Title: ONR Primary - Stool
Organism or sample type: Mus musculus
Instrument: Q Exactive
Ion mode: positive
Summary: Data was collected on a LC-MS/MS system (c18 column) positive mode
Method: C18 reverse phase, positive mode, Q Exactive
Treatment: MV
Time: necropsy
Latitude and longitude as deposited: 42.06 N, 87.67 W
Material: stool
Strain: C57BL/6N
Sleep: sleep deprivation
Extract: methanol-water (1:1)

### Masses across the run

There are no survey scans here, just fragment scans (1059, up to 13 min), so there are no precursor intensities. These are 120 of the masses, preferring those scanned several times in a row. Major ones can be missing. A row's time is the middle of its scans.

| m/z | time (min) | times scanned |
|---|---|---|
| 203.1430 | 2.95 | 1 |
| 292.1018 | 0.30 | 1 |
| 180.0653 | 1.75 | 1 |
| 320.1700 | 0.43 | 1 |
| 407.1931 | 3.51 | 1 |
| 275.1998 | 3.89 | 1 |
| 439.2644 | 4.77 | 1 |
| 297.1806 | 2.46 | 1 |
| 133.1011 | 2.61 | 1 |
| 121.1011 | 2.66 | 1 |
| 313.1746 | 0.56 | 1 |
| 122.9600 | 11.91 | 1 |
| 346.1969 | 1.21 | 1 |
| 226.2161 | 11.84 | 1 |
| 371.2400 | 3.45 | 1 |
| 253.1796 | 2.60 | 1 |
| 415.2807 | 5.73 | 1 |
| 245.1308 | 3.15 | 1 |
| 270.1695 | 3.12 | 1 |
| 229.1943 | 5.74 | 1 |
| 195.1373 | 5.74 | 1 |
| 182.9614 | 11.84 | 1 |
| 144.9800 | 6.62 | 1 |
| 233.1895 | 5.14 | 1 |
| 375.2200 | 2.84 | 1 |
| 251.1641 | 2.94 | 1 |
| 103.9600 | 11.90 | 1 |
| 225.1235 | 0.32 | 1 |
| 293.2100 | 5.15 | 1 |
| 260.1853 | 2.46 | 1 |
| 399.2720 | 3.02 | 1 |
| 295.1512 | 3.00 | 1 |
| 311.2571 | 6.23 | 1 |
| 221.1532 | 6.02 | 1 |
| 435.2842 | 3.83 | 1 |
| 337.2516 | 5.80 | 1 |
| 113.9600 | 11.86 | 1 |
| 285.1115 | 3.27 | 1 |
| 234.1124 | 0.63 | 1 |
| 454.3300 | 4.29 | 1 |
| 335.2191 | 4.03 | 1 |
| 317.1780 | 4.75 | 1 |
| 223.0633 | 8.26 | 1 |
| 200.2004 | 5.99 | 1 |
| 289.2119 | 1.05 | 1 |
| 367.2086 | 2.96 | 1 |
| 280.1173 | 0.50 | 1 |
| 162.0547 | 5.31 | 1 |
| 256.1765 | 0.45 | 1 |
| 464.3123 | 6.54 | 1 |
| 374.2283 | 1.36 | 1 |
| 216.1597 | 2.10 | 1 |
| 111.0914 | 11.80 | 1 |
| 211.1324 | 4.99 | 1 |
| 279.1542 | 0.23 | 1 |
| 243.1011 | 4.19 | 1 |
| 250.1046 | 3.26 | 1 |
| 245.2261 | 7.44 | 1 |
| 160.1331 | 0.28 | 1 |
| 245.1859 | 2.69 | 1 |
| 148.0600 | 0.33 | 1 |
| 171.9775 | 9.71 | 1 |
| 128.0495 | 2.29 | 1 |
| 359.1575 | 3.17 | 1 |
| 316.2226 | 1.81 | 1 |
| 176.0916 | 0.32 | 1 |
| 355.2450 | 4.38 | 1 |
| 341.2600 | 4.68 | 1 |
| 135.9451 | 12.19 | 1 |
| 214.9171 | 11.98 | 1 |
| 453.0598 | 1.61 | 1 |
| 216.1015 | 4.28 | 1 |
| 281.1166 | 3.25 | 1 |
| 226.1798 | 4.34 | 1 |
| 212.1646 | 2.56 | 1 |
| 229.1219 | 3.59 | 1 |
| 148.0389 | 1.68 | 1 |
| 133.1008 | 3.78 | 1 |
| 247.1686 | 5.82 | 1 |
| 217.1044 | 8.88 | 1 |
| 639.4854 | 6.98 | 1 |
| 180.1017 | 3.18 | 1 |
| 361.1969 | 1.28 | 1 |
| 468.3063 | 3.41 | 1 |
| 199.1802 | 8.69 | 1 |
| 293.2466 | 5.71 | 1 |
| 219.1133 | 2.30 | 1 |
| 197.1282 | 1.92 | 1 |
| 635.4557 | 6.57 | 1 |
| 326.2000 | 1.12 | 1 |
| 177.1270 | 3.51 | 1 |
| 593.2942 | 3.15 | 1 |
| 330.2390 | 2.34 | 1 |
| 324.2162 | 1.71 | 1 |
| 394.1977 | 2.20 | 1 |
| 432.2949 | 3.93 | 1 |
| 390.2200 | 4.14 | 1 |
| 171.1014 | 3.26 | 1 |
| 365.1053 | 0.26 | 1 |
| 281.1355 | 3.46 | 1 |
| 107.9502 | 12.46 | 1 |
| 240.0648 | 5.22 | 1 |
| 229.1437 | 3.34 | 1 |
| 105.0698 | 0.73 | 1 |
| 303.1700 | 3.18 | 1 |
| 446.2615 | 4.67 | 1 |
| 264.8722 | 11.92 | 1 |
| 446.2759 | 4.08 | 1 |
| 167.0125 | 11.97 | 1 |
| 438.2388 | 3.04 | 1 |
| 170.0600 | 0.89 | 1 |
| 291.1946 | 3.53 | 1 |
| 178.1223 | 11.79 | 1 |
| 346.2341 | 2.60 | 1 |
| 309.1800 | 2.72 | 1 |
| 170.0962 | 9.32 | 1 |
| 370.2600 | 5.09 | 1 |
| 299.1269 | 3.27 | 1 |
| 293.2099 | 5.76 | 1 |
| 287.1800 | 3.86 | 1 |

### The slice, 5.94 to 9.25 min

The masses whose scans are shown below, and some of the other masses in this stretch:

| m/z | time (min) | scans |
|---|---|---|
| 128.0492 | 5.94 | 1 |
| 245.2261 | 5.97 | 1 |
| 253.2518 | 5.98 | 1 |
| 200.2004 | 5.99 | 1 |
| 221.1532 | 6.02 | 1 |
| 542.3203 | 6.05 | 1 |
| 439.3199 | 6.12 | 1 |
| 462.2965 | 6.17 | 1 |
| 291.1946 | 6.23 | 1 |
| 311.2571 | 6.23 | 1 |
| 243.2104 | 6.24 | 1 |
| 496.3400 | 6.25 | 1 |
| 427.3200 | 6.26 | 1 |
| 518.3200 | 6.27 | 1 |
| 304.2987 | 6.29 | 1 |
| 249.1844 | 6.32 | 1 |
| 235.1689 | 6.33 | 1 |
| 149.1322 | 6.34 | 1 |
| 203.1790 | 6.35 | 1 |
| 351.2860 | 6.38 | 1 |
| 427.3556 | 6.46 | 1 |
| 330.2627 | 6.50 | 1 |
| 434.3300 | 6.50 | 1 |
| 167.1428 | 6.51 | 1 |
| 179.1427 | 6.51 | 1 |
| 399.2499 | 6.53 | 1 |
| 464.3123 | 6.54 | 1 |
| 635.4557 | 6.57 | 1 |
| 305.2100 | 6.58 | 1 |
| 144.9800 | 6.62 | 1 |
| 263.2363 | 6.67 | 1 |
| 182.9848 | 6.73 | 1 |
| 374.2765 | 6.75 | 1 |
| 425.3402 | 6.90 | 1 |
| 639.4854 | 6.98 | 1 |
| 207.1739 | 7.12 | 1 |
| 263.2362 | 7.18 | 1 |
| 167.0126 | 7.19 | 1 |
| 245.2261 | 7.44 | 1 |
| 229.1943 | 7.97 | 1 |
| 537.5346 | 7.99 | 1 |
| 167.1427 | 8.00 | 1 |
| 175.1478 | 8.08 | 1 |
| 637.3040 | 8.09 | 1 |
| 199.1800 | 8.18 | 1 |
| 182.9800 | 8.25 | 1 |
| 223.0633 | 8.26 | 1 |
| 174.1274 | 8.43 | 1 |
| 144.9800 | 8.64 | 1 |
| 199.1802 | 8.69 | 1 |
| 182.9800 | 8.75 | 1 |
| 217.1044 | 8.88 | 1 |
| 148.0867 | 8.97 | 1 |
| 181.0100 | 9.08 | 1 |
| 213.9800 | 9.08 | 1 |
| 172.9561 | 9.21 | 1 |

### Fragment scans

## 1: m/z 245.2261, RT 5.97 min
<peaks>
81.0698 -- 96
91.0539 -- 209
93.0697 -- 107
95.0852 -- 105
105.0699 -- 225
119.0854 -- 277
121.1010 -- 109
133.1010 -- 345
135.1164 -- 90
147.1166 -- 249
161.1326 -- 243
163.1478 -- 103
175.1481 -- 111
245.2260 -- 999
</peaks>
Composition C18H29+; not identified further. (p = 1.00).
Assigned peaks:
  81.0698: C6H9+ (loss of C12H20)
  91.0539: C7H7+ (loss of C11H22)
  93.0697: C7H9+ (loss of C11H20)
  95.0852: C7H11+ (loss of C11H18)
  105.0699: C8H9+ (loss of C10H20)
  119.0854: C9H11+ (loss of C9H18)
  121.1010: C9H13+ (loss of C9H16)
  133.1010: C10H13+ (loss of C8H16)
  135.1164: C10H15+ (loss of C8H14)
  147.1166: C11H15+ (loss of C7H14)
  161.1326: C12H17+ (loss of C6H12)
  163.1478: C12H19+ (loss of C6H10)
  175.1481: C13H19+ (loss of C5H10)
  245.2260: precursor

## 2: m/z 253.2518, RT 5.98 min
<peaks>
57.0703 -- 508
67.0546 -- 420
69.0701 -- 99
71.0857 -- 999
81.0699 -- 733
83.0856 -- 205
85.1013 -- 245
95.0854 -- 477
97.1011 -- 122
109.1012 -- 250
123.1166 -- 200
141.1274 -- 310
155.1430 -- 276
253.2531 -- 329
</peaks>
Composition C17H33O+; not identified further. (p = 1.00).
Assigned peaks:
  57.0703: C4H9+ (loss of C13H24O)
  67.0546: C5H7+ (loss of C12H26O)
  69.0701: C5H9+ (loss of C12H24O)
  71.0857: C5H11+ (loss of C12H22O)
  81.0699: C6H9+ (loss of C11H24O)
  83.0856: C6H11+ (loss of C11H22O)
  85.1013: C6H13+ (loss of C11H20O)
  95.0854: C7H11+ (loss of C10H22O)
  97.1011: C7H13+ (loss of C10H20O)
  109.1012: C8H13+ (loss of C9H20O)
  123.1166: C9H15+ (loss of C8H18O)
  141.1274: C9H17O+ (loss of C8H16)
  155.1430: C10H19O+ (loss of C7H14)
  253.2531: precursor

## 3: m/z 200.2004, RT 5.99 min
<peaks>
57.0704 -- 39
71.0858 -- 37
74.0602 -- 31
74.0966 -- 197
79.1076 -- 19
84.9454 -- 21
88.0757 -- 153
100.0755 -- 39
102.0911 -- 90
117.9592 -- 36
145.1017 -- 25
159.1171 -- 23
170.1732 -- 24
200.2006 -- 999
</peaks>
C12H26NO+; most likely C12H25NO as [M+H]+. No structure assigned. (p = 0.96). Class: Fatty Acyls.
Assigned peaks:
  57.0704: C4H9+ (loss of C8H17NO)
  71.0858: C5H11+ (loss of C7H15NO)
  74.0602: C3H8NO+ (loss of C9H18)
  74.0966: C4H12N+ (loss of C8H14O)
  88.0757: C4H10NO+ (loss of C8H16)
  100.0755: C5H10NO+ (loss of C7H16)
  102.0911: C5H12NO+ (loss of C7H14)
  200.2006: precursor
Candidates for C12H25NO [M+H]+, with the chance of each:
  N,N-diethyloctanamide, CCCCCCCC(=O)N(CC)CC (9%)
  Dodecanamide, CCCCCCCCCCCC(N)=O (7%)
  not listed (84%)

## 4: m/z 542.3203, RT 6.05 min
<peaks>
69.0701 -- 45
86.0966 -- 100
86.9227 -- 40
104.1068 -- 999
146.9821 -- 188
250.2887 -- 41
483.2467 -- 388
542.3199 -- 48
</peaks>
C26H50NNaO7P+; most likely C26H50NO7P as [M+Na]+. No structure assigned. (p = 0.99). Class: Glycerophospholipids.
Assigned peaks:
  69.0701: C5H9+
  86.0966: C5H12N+
  104.1068: C5H14NO+
  146.9821: C2H5NaO4P+
  483.2467: C23H41NaO7P+ (loss of C3H9N)
  542.3199: precursor

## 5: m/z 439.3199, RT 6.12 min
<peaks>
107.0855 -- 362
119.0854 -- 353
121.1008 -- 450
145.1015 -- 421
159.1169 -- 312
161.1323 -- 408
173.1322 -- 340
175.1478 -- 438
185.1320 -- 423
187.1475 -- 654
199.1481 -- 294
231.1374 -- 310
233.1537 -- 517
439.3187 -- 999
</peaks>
Composition C29H43O3+; not identified further. (p = 1.00).
Assigned peaks:
  107.0855: C8H11+
  119.0854: C9H11+
  121.1008: C9H13+
  145.1015: C11H13+
  159.1169: C12H15+
  161.1323: C12H17+
  173.1322: C13H17+
  175.1478: C13H19+
  185.1320: C14H17+
  187.1475: C14H19+
  199.1481: C15H19+
  231.1374: C15H19O2+
  233.1537: C15H21O2+
  439.3187: precursor

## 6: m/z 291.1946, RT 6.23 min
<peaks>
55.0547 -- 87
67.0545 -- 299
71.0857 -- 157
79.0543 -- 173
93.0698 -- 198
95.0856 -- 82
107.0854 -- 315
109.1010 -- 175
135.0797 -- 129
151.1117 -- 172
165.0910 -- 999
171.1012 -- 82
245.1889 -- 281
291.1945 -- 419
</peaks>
Composition C18H27O3+; not identified further. (p = 1.00).
Assigned peaks:
  55.0547: C4H7+
  67.0545: C5H7+
  71.0857: C5H11+
  79.0543: C6H7+
  93.0698: C7H9+ (loss of C11H18O3)
  95.0856: C7H11+ (loss of C11H16O3)
  107.0854: C8H11+ (loss of C10H16O3)
  109.1010: C8H13+ (loss of C10H14O3)
  135.0797: C9H11O+ (loss of C9H16O2)
  151.1117: C10H15O+ (loss of C8H12O2)
  165.0910: C10H13O2+ (loss of C8H14O)
  171.1012: C9H15O3+ (loss of C9H12)
  245.1889: C17H25O+ (loss of CH2O2)
  291.1945: precursor

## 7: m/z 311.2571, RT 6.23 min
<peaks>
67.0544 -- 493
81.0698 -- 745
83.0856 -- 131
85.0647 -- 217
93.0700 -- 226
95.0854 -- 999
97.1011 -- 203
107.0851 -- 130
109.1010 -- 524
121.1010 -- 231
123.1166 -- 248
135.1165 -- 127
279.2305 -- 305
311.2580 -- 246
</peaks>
Composition C19H35O3+; not identified further. (p = 1.00).
Assigned peaks:
  67.0544: C5H7+
  81.0698: C6H9+
  83.0856: C6H11+
  85.0647: C5H9O+
  93.0700: C7H9+
  95.0854: C7H11+
  97.1011: C7H13+
  107.0851: C8H11+
  109.1010: C8H13+
  121.1010: C9H13+ (loss of C10H22O3)
  123.1166: C9H15+ (loss of C10H20O3)
  135.1165: C10H15+ (loss of C9H20O3)
  279.2305: C18H31O2+ (loss of CH4O)
  311.2580: precursor

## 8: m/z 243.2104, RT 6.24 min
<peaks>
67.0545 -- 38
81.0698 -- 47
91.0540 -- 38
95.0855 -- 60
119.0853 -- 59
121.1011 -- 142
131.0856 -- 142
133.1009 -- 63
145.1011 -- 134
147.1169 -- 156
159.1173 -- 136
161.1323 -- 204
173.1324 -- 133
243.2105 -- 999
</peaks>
Composition C18H27+; not identified further. (p = 1.00).
Assigned peaks:
  67.0545: C5H7+ (loss of C13H20)
  81.0698: C6H9+ (loss of C12H18)
  91.0540: C7H7+ (loss of C11H20)
  95.0855: C7H11+ (loss of C11H16)
  119.0853: C9H11+ (loss of C9H16)
  121.1011: C9H13+ (loss of C9H14)
  131.0856: C10H11+ (loss of C8H16)
  133.1009: C10H13+ (loss of C8H14)
  145.1011: C11H13+ (loss of C7H14)
  147.1169: C11H15+ (loss of C7H12)
  159.1173: C12H15+ (loss of C6H12)
  161.1323: C12H17+ (loss of C6H10)
  173.1324: C13H17+ (loss of C5H10)
  243.2105: precursor
Candidates for C18H28O [M+H-H2O]+, with the chance of each:
  CCC=CCC=CCC=CC=CC(O)CC=CCC (in silico) (4%)
  CCC=CCC=CC=CC(O)CC=CCC=CCC (in silico) (3%)
  CCC=CCC=CCC=CCC=CC=CC(O)CC (in silico) (3%)
  not listed (90%)

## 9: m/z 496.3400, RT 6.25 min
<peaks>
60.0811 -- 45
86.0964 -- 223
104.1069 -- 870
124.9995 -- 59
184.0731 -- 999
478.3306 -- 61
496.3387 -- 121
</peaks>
Fragments are those of a lysophosphatidylcholine. Mass fits LPC 16:0, C24H50NO7P, as [M+H]+.
Assigned peaks:
  60.0811: C3H10N+
  86.0964: C5H12N+
  104.1069: C5H14NO+
  124.9995: C2H6O4P+
  184.0731: C5H15NO4P+
  478.3306: C24H49NO6P+ (loss of H2O)
  496.3387: precursor

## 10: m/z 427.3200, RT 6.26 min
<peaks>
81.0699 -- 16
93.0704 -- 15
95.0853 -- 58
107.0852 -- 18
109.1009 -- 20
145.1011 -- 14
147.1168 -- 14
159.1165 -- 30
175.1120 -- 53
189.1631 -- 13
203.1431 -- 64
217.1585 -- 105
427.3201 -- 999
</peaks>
Composition C28H43O3+; not identified further. (p = 0.99).
Assigned peaks:
  81.0699: C6H9+
  93.0704: C7H9+
  95.0853: C7H11+
  107.0852: C8H11+
  109.1009: C8H13+
  145.1011: C11H13+
  147.1168: C11H15+
  159.1165: C12H15+
  175.1120: C12H15O+
  189.1631: C14H21+
  203.1431: C14H19O+
  217.1585: C15H21O+
  427.3201: precursor

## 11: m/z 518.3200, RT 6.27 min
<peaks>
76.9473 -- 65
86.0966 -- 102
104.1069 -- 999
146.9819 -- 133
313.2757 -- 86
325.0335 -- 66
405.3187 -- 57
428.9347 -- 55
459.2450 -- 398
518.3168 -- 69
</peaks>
Elutes with scan 9, and the two masses fit one molecule, C24H50NO7P, as [M+H]+ there and [M+Na]+ here. Lipid LPC 16:0 (C24H50NO7P, [M+Na]+), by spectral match. (lysophosphatidylcholine).
Assigned peaks:
  86.0966: C5H12N+
  104.1069: C5H14NO+
  146.9819: C2H5NaO4P+
  518.3168: precursor

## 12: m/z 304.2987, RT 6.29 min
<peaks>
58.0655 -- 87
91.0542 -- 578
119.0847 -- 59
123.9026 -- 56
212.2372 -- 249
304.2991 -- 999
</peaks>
[M]+ of C21H38N: Benzododecinium, CCCCCCCCCCCC[N+](C)(C)Cc1ccccc1, or an isomer much like it. (p = 0.96). Class: Benzene and substituted derivatives.
Assigned peaks:
  58.0655: C3H8N+
  91.0542: C7H7+
  119.0847: C9H11+ (loss of C12H27N)
  212.2372: C14H30N+ (loss of C7H8)
  304.2991: precursor

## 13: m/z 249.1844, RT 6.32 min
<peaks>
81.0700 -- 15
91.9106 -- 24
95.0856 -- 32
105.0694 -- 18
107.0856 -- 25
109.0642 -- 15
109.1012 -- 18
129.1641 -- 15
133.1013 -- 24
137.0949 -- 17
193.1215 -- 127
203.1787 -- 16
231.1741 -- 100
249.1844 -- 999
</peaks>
C16H25O2+; most likely C16H24O2 as [M+H]+. No structure assigned. (p = 0.94).
Assigned peaks:
  81.0700: C6H9+ (loss of C10H16O2)
  95.0856: C7H11+ (loss of C9H14O2)
  105.0694: C8H9+ (loss of C8H16O2)
  107.0856: C8H11+ (loss of C8H14O2)
  109.0642: C7H9O+ (loss of C9H16O)
  109.1012: C8H13+ (loss of C8H12O2)
  129.1641: C9H21+ (loss of C7H4O2)
  133.1013: C10H13+ (loss of C6H12O2)
  193.1215: C12H17O2+ (loss of C4H8)
  203.1787: C15H23+ (loss of CH2O2)
  231.1741: C16H23O+ (loss of H2O)
  249.1844: precursor
Candidates for C16H24O2 [M+H]+, with the chance of each:
  CCC1CCC2=C(CCC3(C)C(=O)CCCC23)O1 (7%)
  CC1=C2CC3CC(CO)C(C)C2(CC1=O)C3(C)C (3%)
  CC(=O)C1=C(C)C(=O)CC2C(C)(C)CCCC12C (3%)
  2,4-bis(3,3-dimethylbutan-2-ylidene)cyclobutane-1,3-dione, CC(=c1c(=O)c(=C(C)C(C)(C)C)c1=O)C(C)(C)C (3%)
  not listed (84%)

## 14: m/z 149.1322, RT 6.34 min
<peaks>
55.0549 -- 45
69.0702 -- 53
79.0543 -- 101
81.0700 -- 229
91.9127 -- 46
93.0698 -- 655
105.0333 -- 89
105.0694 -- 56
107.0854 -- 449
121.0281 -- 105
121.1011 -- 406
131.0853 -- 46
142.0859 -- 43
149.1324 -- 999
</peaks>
Composition C11H17+; not identified further. (p = 1.00).
Assigned peaks:
  55.0549: C4H7+ (loss of C7H10)
  69.0702: C5H9+ (loss of C6H8)
  79.0543: C6H7+ (loss of C5H10)
  81.0700: C6H9+ (loss of C5H8)
  93.0698: C7H9+ (loss of C4H8)
  105.0694: C8H9+ (loss of C3H8)
  107.0854: C8H11+ (loss of C3H6)
  121.1011: C9H13+ (loss of C2H4)
  149.1324: precursor

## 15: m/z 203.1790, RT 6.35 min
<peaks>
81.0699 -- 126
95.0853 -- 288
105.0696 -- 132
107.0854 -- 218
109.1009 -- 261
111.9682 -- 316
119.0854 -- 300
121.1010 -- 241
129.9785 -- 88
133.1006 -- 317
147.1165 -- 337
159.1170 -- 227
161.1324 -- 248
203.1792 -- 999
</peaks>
Composition C15H23+; not identified further. (p = 1.00).
Assigned peaks:
  81.0699: C6H9+ (loss of C9H14)
  95.0853: C7H11+ (loss of C8H12)
  105.0696: C8H9+ (loss of C7H14)
  107.0854: C8H11+ (loss of C7H12)
  109.1009: C8H13+ (loss of C7H10)
  119.0854: C9H11+ (loss of C6H12)
  121.1010: C9H13+ (loss of C6H10)
  133.1006: C10H13+ (loss of C5H10)
  147.1165: C11H15+ (loss of C4H8)
  159.1170: C12H15+ (loss of C3H8)
  161.1324: C12H17+ (loss of C3H6)
  203.1792: precursor

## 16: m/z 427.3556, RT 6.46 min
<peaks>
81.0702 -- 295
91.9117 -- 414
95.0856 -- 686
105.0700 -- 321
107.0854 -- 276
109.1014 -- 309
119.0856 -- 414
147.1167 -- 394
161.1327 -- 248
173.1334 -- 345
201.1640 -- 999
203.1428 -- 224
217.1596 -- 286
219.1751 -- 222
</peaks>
Composition C29H47O2+; not identified further. (p = 0.99).
Assigned peaks:
  81.0702: C6H9+
  95.0856: C7H11+
  105.0700: C8H9+
  107.0854: C8H11+
  109.1014: C8H13+
  119.0856: C9H11+
  147.1167: C11H15+
  161.1327: C12H17+
  201.1640: C15H21+
  203.1428: C14H19O+
  219.1751: C15H23O+

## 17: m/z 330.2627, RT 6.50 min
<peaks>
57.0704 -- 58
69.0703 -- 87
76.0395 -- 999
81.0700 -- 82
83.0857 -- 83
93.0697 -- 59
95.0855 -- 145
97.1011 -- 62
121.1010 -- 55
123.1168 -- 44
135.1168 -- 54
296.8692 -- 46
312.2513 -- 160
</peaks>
3-hydroxyhexadecanoyl glycine, C18H35NO4, [M+H]+, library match (level 2). SMILES CCCCCCCCCCCCCC(O)CC(=O)NCC(=O)O Chain, branch and double-bond positions are not determined. Class: Carboxylic acids and derivatives.
Assigned peaks:
  57.0704: C4H9+
  69.0703: C5H9+
  76.0395: C2H6NO2+
  81.0700: C6H9+
  83.0857: C6H11+
  93.0697: C7H9+
  95.0855: C7H11+
  97.1011: C7H13+
  121.1010: C9H13+
  123.1168: C9H15+
  135.1168: C10H15+
  312.2513: C18H34NO3+ (loss of H2O)

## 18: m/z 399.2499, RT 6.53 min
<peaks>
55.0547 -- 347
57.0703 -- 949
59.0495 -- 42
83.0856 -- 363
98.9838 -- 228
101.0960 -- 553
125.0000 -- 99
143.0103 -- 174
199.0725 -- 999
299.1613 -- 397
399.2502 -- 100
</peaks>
C18H39O7P, seen as [M+H]+; assigned to Tri(butoxyethyl)phosphate, CCCCOCCOP(=O)(OCCOCCCC)OCCOCCCC. (p = 0.97). Class: Organic phosphoric acids and derivatives.
Assigned peaks:
  55.0547: C4H7+
  57.0703: C4H9+ from *CCCC
  59.0495: C3H7O+
  83.0856: C6H11+
  98.9838: H4O4P+
  101.0960: C6H13O+ from *CCOCCCC
  125.0000: C2H6O4P+
  143.0103: C2H8O5P+
  199.0725: C6H16O5P+
  299.1613: C12H28O6P+ from *OP(=O)(OCCOCCCC)OCCOCCCC
  399.2502: precursor
Candidates for C18H39O7P [M+H]+, with the chance of each:
  Tri(butoxyethyl)phosphate, CCCCOCCOP(=O)(OCCOCCCC)OCCOCCCC (97%)
  not listed (3%)

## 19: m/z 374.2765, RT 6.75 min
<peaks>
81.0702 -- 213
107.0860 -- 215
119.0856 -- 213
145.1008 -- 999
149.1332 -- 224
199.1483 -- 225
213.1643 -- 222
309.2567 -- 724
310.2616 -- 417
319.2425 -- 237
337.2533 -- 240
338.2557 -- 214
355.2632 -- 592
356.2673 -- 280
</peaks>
Precursor loses 2 H2O to 338.2557, CH2O2 + H2O to 310.2616. By mass alone: 145.1008 C11H13+, 119.0856 C9H11+, 107.0860 C8H11+, 81.0702 C6H9+.

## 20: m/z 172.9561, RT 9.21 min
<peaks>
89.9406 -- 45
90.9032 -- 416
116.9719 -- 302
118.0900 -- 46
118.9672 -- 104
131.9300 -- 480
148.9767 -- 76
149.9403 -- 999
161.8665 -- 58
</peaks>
Likely inorganic or metal-containing ion. (p = 0.80)

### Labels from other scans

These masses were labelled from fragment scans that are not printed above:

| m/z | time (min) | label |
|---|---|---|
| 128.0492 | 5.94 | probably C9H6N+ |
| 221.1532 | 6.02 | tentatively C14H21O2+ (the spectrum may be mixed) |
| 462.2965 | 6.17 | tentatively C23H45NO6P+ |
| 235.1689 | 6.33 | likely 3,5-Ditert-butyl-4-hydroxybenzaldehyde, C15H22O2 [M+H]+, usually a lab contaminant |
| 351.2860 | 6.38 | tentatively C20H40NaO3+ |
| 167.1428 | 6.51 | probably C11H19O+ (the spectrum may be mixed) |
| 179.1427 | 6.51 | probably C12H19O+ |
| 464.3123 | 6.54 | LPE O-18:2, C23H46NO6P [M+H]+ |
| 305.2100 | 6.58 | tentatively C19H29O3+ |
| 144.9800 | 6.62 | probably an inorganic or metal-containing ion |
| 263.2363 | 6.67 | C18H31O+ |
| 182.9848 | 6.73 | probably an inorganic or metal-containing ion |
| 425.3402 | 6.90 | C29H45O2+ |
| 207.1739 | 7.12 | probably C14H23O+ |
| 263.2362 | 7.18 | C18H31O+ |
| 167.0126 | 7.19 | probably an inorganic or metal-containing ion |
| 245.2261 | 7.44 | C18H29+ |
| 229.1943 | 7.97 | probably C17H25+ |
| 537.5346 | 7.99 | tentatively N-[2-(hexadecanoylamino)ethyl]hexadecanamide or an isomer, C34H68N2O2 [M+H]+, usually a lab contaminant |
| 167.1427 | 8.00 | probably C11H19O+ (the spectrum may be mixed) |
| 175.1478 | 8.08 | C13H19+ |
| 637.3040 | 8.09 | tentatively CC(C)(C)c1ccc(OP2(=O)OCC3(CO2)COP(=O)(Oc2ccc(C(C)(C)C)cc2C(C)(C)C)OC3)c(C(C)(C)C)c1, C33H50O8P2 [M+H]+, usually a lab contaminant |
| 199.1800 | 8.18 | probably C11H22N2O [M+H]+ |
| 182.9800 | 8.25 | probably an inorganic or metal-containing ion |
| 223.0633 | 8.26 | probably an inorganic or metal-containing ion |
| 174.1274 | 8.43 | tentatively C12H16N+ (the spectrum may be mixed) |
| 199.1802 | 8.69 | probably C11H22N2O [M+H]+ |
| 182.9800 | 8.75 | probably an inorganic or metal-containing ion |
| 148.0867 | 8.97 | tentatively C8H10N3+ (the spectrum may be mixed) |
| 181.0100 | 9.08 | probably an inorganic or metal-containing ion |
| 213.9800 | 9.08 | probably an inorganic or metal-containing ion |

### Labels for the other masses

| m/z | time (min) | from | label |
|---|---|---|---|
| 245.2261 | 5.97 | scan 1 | C18H29+ |
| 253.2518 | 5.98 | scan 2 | C17H33O+ |
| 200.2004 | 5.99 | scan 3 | probably C12H25NO [M+H]+ |
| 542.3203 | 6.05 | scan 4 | probably C26H50NO7P [M+Na]+ |
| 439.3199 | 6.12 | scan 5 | C29H43O3+ |
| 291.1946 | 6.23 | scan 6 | C18H27O3+ |
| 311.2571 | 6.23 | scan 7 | C19H35O3+ |
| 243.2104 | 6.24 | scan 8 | C18H27+ |
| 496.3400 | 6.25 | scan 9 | LPC 16:0, C24H50NO7P [M+H]+ |
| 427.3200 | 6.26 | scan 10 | C28H43O3+ |
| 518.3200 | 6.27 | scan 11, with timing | probably [M+Na]+ of the molecule that gives 496.3400 (LPC 16:0) |
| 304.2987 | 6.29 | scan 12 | Benzododecinium or an isomer, C21H38N [M]+, usually a lab contaminant |
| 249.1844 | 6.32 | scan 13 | probably C16H24O2 [M+H]+ |
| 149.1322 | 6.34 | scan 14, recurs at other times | C11H17+ (perhaps background, or a peak's tail) |
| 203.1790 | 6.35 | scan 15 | C15H23+ |
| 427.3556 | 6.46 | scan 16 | C29H47O2+ |
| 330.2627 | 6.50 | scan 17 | putatively 3-hydroxyhexadecanoyl glycine or an isomer, C18H35NO4 [M+H]+ |
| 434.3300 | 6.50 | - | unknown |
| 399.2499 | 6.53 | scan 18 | Tri(butoxyethyl)phosphate, C18H39O7P [M+H]+, usually a lab contaminant |
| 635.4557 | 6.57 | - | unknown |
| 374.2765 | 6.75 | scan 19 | unknown |
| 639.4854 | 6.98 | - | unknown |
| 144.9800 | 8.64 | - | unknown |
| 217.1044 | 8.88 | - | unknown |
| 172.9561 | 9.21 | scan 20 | probably an inorganic or metal-containing ion |

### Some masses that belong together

- At 6.25 min, 2 masses probably come from one molecule, LPC 16:0 (C24H50NO7P): 496.3400 [M+H]+ and 518.3200 [M+Na]+.